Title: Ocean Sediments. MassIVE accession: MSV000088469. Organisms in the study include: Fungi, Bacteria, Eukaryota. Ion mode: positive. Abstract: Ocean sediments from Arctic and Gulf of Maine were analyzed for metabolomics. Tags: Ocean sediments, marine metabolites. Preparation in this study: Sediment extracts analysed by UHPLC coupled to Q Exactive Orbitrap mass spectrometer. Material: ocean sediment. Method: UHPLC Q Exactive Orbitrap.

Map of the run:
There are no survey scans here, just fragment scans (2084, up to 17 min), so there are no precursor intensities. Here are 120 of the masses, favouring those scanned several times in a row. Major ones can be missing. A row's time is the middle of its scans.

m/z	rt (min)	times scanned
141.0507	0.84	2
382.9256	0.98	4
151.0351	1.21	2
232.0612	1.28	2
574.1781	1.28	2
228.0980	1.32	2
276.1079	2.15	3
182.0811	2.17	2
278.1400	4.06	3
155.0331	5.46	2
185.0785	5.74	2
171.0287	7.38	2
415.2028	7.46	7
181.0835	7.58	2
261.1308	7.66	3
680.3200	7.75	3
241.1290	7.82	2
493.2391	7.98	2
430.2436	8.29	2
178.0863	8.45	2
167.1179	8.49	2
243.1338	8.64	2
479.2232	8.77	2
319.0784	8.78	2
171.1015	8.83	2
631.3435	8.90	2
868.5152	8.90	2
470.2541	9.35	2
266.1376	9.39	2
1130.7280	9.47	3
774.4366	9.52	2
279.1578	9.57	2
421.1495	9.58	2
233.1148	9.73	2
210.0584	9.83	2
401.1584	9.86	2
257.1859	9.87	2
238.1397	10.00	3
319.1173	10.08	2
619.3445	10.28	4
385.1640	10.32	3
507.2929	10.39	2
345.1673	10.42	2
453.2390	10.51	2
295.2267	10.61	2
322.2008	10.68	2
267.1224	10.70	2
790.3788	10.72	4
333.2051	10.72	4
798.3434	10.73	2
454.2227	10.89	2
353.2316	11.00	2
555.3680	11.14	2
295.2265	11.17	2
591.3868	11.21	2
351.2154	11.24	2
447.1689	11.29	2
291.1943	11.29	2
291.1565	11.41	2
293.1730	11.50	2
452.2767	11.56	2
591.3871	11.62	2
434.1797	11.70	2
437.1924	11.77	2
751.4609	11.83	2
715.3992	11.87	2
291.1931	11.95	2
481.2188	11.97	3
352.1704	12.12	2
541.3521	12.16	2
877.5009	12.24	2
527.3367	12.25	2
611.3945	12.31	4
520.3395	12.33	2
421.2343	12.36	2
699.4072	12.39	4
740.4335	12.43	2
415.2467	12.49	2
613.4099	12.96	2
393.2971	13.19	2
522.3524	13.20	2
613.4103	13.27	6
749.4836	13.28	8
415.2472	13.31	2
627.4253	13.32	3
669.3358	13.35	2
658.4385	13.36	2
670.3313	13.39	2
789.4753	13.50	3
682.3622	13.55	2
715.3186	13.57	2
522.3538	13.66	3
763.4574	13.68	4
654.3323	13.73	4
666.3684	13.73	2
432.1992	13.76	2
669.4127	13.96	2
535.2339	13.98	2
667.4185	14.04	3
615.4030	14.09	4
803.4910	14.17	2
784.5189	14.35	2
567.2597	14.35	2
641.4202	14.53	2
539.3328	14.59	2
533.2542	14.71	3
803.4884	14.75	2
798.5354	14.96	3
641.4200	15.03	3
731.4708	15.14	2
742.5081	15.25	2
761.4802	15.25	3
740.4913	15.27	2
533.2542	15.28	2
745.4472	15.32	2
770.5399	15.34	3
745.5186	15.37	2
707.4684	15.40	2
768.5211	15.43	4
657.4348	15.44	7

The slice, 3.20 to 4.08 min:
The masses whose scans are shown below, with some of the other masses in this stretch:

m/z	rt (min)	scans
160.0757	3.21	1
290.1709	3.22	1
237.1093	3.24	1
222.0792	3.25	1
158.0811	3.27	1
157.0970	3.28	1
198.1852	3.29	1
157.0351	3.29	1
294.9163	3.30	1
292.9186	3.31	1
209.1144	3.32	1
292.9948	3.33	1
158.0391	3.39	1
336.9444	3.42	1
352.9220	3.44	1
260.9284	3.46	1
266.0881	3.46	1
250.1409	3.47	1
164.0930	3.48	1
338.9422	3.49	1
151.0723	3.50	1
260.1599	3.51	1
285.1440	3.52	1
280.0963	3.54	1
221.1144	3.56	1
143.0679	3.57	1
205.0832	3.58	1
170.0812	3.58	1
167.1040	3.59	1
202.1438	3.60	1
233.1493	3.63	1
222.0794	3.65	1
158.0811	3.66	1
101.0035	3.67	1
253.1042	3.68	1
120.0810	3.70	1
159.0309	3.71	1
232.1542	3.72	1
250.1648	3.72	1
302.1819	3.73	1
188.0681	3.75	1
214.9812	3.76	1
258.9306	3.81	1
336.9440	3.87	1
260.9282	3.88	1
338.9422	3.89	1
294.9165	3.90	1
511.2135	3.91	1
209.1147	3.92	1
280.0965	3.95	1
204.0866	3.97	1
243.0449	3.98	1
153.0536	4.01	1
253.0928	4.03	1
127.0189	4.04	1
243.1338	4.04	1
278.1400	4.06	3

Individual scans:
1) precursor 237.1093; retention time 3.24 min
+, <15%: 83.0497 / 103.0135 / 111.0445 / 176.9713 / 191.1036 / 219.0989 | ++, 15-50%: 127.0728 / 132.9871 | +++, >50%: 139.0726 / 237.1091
Mass differences fit H2O to 219.0989, CH2O2 to 191.1036. Small ions: 111.0445 C6H7O2+, 83.0497 C5H7O+.

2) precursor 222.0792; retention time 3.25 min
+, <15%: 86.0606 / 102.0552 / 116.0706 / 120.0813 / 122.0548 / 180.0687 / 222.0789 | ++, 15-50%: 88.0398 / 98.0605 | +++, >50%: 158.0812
Ion C8H16NO4S+, likely [M+H]+ of C8H15NO4S; structure open. Confidence 0.99. Class: Carboxylic acids and derivatives.
Peak assignments:
222.0789 = C8H16NO4S+ precursor
180.0687 = C6H14NO3S+
158.0812 = C7H12NO3+
116.0706 = C5H10NO2+
98.0605 = C5H8NO+
88.0398 = C3H6NO2+

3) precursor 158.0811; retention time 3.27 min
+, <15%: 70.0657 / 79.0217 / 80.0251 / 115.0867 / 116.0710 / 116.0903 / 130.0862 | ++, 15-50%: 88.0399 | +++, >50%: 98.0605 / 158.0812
The ion is C7H12NO3+. Confidence 1.00.
Peak assignments:
158.0812 = C7H12NO3+ precursor
130.0862 = C6H12NO2+
116.0710 = C5H10NO2+
98.0605 = C5H8NO+
88.0399 = C3H6NO2+
70.0657 = C4H8N+

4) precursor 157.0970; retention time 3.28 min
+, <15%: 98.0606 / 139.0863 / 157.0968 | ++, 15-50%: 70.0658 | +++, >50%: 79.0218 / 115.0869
Ion formula probably C7H13N2O2+. This spectrum alone may not be enough to confirm it. Much of the strong signal is not assigned to this ion.

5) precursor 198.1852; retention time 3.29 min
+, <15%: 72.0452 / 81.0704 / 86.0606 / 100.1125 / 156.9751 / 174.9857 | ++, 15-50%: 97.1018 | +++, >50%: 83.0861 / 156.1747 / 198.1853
Ion C12H24NO+, likely [M+H]+ of C12H23NO; structure open. Confidence 0.86.
Peak assignments:
198.1853 = C12H24NO+ precursor
156.1747 = C10H22N+
100.1125 = C6H14N+
97.1018 = C7H13+
86.0606 = C4H8NO+
83.0861 = C6H11+
81.0704 = C6H9+
72.0452 = C3H6NO+

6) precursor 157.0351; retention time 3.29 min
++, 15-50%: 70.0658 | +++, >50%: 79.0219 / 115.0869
Possibly a dimer of the ion at 79.0219.

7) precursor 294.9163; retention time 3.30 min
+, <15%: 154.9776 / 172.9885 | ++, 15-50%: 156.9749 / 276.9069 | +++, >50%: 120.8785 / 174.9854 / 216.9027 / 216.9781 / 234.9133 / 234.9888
Reads as inorganic or metal-containing ion. Confidence 0.80.

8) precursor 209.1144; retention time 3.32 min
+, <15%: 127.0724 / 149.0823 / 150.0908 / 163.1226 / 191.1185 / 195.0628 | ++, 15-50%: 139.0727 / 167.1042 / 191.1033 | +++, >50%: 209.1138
Ion formula probably C8H13N6O+. Confidence 0.53.
Peak assignments:
209.1138 = C8H13N6O+ precursor
167.1042 = C6H11N6+
150.0908 = C7H10N4+•
149.0823 = C7H9N4+

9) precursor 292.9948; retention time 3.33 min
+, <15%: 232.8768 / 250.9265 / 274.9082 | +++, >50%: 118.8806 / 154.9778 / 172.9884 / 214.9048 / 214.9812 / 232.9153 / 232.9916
Reads as inorganic or metal-containing ion. Confidence 0.80.

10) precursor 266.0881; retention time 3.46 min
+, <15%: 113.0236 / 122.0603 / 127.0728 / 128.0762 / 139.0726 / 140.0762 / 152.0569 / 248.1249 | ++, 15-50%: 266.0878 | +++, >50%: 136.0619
Ion C10H12N5O4+, likely [M+H]+ of C10H11N5O4; structure open. Confidence 0.81.
Structure candidates for C10H11N5O4 [M+H]+, most likely first:
5'-dehydroadenosine, Nc1ncnc2c1ncn2C1OC(C=O)C(O)C1O, p=0.24
Adenosine dialdehyde, Nc1ncnc2c1ncn2C(C=O)OC(C=O)CO, p=0.13
5-(6-aminopurin-9-yl)-3-hydroxyoxolane-2-carboxylic acid, Nc1ncnc2c1ncn2C1CC(O)C(C(=O)O)O1, p=0.05
none of these, p=0.58
Peak assignments:
266.0878 = C10H12N5O4+ precursor
136.0619 = C5H6N5+
113.0236 = C5H5O3+

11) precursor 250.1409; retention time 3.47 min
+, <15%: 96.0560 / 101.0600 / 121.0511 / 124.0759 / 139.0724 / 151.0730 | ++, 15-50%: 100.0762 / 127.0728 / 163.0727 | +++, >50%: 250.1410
Small ions: 124.0759 C7H10NO+, 121.0511 C5H5N4+, 101.0600 C5H9O2+, 100.0762 C5H10NO+.

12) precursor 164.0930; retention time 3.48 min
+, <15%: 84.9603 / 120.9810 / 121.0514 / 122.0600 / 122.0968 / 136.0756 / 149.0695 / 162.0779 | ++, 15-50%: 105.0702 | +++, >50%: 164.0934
Ion formula probably C7H10N5+. This spectrum alone may not be enough to confirm it.

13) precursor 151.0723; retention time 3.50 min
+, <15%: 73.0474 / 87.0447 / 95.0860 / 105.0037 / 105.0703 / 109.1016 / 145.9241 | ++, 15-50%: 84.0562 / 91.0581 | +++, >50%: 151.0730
Small ions: 95.0860 C7H11+, 87.0447 C4H7O2+, 84.0562 C3H6N3+.

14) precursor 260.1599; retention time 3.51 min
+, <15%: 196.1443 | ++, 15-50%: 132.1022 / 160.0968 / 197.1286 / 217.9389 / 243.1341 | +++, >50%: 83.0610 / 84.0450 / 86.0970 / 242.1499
Ion C11H22N3O4+, likely [M+H]+ of C11H21N3O4; structure open. Confidence 0.95. Class: Carboxylic acids and derivatives.
Structure candidates for C11H21N3O4 [M+H]+, most likely first:
Gln-Ile, CCC(C)C(NC(=O)C(N)CCC(N)=O)C(=O)O, p=0.10
Gln-Leu, CC(C)CC(NC(=O)C(N)CCC(N)=O)C(=O)O, p=0.06
none of these, p=0.84
Peak assignments:
243.1341 = C11H19N2O4+
242.1499 = C11H20N3O3+
197.1286 = C10H17N2O2+
196.1443 = C10H18N3O+
160.0968 = C7H14NO3+
132.1022 = C6H14NO2+
86.0970 = C5H12N+
84.0450 = C4H6NO+
83.0610 = C4H7N2+

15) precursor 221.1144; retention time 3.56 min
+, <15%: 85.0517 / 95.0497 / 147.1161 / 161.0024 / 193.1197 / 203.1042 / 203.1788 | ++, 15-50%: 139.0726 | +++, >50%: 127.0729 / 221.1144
Ion C9H13N6O+, likely [M+H]+ of C9H12N6O; structure open. Confidence 0.96. Class: Triazines.
Peak assignments:
221.1144 = C9H13N6O+ precursor
203.1042 = C9H11N6+

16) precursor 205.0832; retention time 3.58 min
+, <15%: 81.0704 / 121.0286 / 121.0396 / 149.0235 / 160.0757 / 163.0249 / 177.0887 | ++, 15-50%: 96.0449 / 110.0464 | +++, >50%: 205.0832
Mass differences fit CO to 177.0887. Small ions: 160.0757 C10H10NO+, 96.0449 C5H6NO+, 81.0704 C6H9+.

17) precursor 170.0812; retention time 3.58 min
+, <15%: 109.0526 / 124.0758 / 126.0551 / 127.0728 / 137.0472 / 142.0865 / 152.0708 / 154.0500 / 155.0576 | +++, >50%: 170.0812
Ion C8H12NO3+, likely [M+H]+ of C8H11NO3; structure open. Confidence 0.89.
Peak assignments:
170.0812 = C8H12NO3+ precursor
155.0576 = C7H9NO3+•
154.0500 = C7H8NO3+
152.0708 = C8H10NO2+
142.0865 = C7H12NO2+
137.0472 = C7H7NO2+•
126.0551 = C6H8NO2+
124.0758 = C7H10NO+
109.0526 = C6H7NO+•

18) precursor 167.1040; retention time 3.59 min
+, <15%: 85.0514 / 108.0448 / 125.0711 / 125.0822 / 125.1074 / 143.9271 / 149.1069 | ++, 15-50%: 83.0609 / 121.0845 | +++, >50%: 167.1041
[M+H]+ of C6H10N6; probably Cyromazine, Nc1nc(N)nc(NC2CC2)n1 or a near isomer.

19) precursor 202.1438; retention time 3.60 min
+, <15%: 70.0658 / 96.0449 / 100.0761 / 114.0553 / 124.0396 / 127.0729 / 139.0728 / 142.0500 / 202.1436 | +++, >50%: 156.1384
Ion C10H20NO3+, likely [M+H]+ of C10H19NO3; structure open. Confidence 0.92. Class: Carboxylic acids and derivatives.
Structure candidates for C10H19NO3 [M+H]+, most likely first:
CC(=O)C(C)NC(CC(C)C)C(=O)O (in silico), p=0.08
CCC(C)C(NC(C)C(C)=O)C(=O)O (in silico), p=0.07
none of these, p=0.85
Peak assignments:
202.1436 = C10H20NO3+ precursor
156.1384 = C9H18NO+
114.0553 = C5H8NO2+
100.0761 = C5H10NO+
96.0449 = C5H6NO+
70.0658 = C4H8N+

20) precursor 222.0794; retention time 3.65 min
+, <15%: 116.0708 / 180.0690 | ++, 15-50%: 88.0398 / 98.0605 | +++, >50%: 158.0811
Ion C8H16NO4S+, likely [M+H]+ of C8H15NO4S; structure open. Confidence 0.99. Class: Carboxylic acids and derivatives.
Peak assignments:
158.0811 = C7H12NO3+
116.0708 = C5H10NO2+
98.0605 = C5H8NO+
88.0398 = C3H6NO2+

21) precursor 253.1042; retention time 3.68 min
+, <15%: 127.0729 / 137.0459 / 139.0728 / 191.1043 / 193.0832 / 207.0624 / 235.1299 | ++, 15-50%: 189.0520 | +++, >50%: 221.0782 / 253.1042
Best formula C9H12N6O3 as [M+H]+; not identified further.
Peak assignments:
253.1042 = C9H13N6O3+ precursor
221.0782 = C8H9N6O2+
207.0624 = C7H7N6O2+
193.0832 = C7H9N6O+
191.1043 = C8H11N6+
189.0520 = C7H5N6O+
137.0459 = C5H5N4O+

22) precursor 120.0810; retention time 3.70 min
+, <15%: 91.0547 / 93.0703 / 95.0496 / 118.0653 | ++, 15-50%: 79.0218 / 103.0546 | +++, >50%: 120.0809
The ion is C8H10N+. Confidence 1.00.
Peak assignments:
120.0809 = C8H10N+ precursor
103.0546 = C8H7+
93.0703 = C7H9+
91.0547 = C7H7+

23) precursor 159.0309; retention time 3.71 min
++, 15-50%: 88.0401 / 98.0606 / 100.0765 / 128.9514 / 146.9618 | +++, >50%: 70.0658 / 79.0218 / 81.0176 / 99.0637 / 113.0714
Small ions: 98.0606 C5H8NO+, 70.0658 C4H8N+. Commonly read as 70.0658 (proline immonium), though other structures fit.

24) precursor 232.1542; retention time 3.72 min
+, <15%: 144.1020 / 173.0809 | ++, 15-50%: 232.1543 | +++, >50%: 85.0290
The ion is C11H22NO4+. Confidence 1.00.
Peak assignments:
232.1543 = C11H22NO4+ precursor
173.0809 = C8H13O4+
85.0290 = C4H5O2+

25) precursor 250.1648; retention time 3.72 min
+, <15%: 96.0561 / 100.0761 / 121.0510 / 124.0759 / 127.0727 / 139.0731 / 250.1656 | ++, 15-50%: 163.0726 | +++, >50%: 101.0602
Ion formula probably C11H24NO5+. Confidence 0.73.
Peak assignments:
250.1656 = C11H24NO5+ precursor
101.0602 = C5H9O2+
100.0761 = C5H10NO+

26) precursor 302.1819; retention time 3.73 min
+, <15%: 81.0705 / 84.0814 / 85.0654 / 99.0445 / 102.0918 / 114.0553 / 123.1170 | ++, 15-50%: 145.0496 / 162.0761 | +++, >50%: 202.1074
Small ions: 102.0918 C5H12NO+, 99.0445 C5H7O2+, 85.0654 C5H9O+, 84.0814 C5H10N+.

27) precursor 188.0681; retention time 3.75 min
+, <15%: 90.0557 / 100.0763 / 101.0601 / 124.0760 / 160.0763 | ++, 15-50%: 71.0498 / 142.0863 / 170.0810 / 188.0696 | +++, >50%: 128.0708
The ion is C9H11NNaO2+. Another ion of the same compound would help confirm this. Confidence 0.92.
Peak assignments:
188.0696 = C9H11NNaO2+ precursor
128.0708 = C6H10NO2+
124.0760 = C7H10NO+
101.0601 = C5H9O2+
100.0763 = C5H10NO+
90.0557 = C3H8NO2+
71.0498 = C4H7O+

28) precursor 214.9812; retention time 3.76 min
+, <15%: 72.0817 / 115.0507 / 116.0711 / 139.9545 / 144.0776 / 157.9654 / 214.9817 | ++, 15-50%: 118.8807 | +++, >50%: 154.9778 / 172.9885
No confident match or formula.

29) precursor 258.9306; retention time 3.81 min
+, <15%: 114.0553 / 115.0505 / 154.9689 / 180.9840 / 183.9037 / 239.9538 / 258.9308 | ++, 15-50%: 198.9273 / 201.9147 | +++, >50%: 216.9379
Reads as inorganic or metal-containing ion. Confidence 0.80.

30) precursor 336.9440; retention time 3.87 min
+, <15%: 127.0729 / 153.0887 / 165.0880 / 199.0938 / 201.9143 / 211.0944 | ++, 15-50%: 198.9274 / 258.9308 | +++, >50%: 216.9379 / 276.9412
Reads as inorganic or metal-containing ion. Confidence 0.80.

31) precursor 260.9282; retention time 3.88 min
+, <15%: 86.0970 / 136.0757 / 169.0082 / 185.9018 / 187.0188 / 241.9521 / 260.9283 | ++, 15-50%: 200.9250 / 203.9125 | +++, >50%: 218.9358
Reads as inorganic or metal-containing ion. Confidence 0.80.

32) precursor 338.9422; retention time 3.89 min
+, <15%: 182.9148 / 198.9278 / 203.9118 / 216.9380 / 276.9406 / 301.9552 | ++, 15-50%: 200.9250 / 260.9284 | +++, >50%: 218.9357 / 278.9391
Reads as inorganic or metal-containing ion. Confidence 0.80.

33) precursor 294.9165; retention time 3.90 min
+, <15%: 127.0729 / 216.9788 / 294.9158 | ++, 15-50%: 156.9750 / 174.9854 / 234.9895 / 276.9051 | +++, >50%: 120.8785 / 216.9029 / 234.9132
Reads as inorganic or metal-containing ion. Confidence 0.80.

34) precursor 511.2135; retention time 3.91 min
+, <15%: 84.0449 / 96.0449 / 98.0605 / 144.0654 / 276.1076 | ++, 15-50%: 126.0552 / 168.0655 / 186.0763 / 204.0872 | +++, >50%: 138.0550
The ion is C20H35N2O13+. Confidence 1.00. Class: Organooxygen compounds.
Peak assignments:
276.1076 = C11H18NO7+
204.0872 = C8H14NO5+
186.0763 = C8H12NO4+
168.0655 = C8H10NO3+
144.0654 = C6H10NO3+
138.0550 = C7H8NO2+
126.0552 = C6H8NO2+
98.0605 = C5H8NO+
96.0449 = C5H6NO+
84.0449 = C4H6NO+

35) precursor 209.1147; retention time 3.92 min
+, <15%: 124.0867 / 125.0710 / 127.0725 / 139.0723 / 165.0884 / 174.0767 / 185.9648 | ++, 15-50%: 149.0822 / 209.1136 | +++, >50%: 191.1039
Ion formula probably C8H13N6O+. Confidence 0.67.
Peak assignments:
209.1136 = C8H13N6O+ precursor
191.1039 = C8H11N6+
165.0884 = C6H9N6+
149.0822 = C7H9N4+

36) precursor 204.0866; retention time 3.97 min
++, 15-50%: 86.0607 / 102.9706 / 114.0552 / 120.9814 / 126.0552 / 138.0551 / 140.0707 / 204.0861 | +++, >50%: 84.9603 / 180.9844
The ion is C8H14NO5+.

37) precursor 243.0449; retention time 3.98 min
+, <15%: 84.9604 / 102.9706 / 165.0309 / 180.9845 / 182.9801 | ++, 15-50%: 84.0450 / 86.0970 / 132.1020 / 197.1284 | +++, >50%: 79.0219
Small ions: 84.0450 C4H6NO+. Commonly read as 84.0450 (glutamate or glutamine fragment), though other structures fit.

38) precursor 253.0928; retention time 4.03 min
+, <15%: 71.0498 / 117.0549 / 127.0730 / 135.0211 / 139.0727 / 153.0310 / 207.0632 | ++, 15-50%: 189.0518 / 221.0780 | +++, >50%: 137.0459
Ion C10H13N4O4+, likely [M+H]+ of C10H12N4O4; structure open. Confidence 0.99.
Peak assignments:
137.0459 = C5H5N4O+

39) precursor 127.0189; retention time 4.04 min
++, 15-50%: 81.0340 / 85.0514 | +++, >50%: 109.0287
The ion is C4H8NaOS+. Another ion of the same compound would help confirm this.

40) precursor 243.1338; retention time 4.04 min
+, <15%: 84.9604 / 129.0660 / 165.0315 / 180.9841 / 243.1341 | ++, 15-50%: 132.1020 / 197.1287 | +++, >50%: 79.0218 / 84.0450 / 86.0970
The ion is C11H19N2O4+. Confidence 1.00. Class: Carboxylic acids and derivatives.
Peak assignments:
243.1341 = C11H19N2O4+ precursor
197.1287 = C10H17N2O2+
132.1020 = C6H14NO2+
129.0660 = C5H9N2O2+
86.0970 = C5H12N+
84.0450 = C4H6NO+

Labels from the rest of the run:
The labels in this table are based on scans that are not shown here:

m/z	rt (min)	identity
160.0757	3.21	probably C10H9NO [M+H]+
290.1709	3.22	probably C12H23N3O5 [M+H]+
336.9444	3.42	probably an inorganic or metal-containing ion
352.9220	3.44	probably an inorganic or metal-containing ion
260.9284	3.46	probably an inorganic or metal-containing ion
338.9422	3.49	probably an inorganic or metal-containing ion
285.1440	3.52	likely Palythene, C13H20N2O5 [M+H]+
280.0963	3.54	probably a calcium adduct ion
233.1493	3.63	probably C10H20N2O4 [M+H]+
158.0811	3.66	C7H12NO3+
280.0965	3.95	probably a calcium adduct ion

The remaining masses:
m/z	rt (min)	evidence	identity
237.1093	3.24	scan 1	no label
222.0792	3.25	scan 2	probably C8H15NO4S [M+H]+
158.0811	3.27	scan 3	C7H12NO3+
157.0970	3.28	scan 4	tentatively C7H13N2O2+ (the spectrum may be mixed)
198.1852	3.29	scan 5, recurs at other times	probably C12H23NO [M+H]+ (perhaps background, or a peak's tail)
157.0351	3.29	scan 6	no label
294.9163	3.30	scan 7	probably an inorganic or metal-containing ion
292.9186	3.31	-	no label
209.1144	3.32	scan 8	tentatively C8H13N6O+
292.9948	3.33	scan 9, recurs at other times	probably an inorganic or metal-containing ion (perhaps background, or a peak's tail)
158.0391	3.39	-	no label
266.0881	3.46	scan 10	probably C10H11N5O4 [M+H]+
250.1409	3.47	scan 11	no label
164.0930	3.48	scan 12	tentatively C7H10N5+
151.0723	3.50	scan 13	no label
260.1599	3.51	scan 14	probably C11H21N3O4 [M+H]+
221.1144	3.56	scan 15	probably C9H12N6O [M+H]+
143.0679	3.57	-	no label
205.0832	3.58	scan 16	no label
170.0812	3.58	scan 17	probably C8H11NO3 [M+H]+
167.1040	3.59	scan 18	likely Cyromazine or an isomer, C6H10N6 [M+H]+
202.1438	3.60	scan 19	probably C10H19NO3 [M+H]+
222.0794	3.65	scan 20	probably C8H15NO4S [M+H]+
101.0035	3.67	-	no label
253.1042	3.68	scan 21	probably C9H12N6O3 [M+H]+
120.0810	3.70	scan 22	C8H10N+
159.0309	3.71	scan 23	no label
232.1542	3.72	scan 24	C11H22NO4+
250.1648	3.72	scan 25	tentatively C11H24NO5+
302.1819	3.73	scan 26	no label
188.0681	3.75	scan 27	probably C9H11NNaO2+
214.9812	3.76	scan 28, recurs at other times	no label (perhaps background, or a peak's tail)
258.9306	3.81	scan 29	probably an inorganic or metal-containing ion
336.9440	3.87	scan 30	probably an inorganic or metal-containing ion
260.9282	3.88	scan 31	probably an inorganic or metal-containing ion
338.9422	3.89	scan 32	probably an inorganic or metal-containing ion
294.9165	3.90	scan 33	probably an inorganic or metal-containing ion
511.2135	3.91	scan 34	C20H35N2O13+
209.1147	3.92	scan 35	tentatively C8H13N6O+
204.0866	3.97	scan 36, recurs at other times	probably C8H14NO5+ (perhaps background, or a peak's tail)
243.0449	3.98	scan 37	no label
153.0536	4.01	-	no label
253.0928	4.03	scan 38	probably C10H12N4O4 [M+H]+
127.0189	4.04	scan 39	probably C4H8NaOS+
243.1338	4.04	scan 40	C11H19N2O4+
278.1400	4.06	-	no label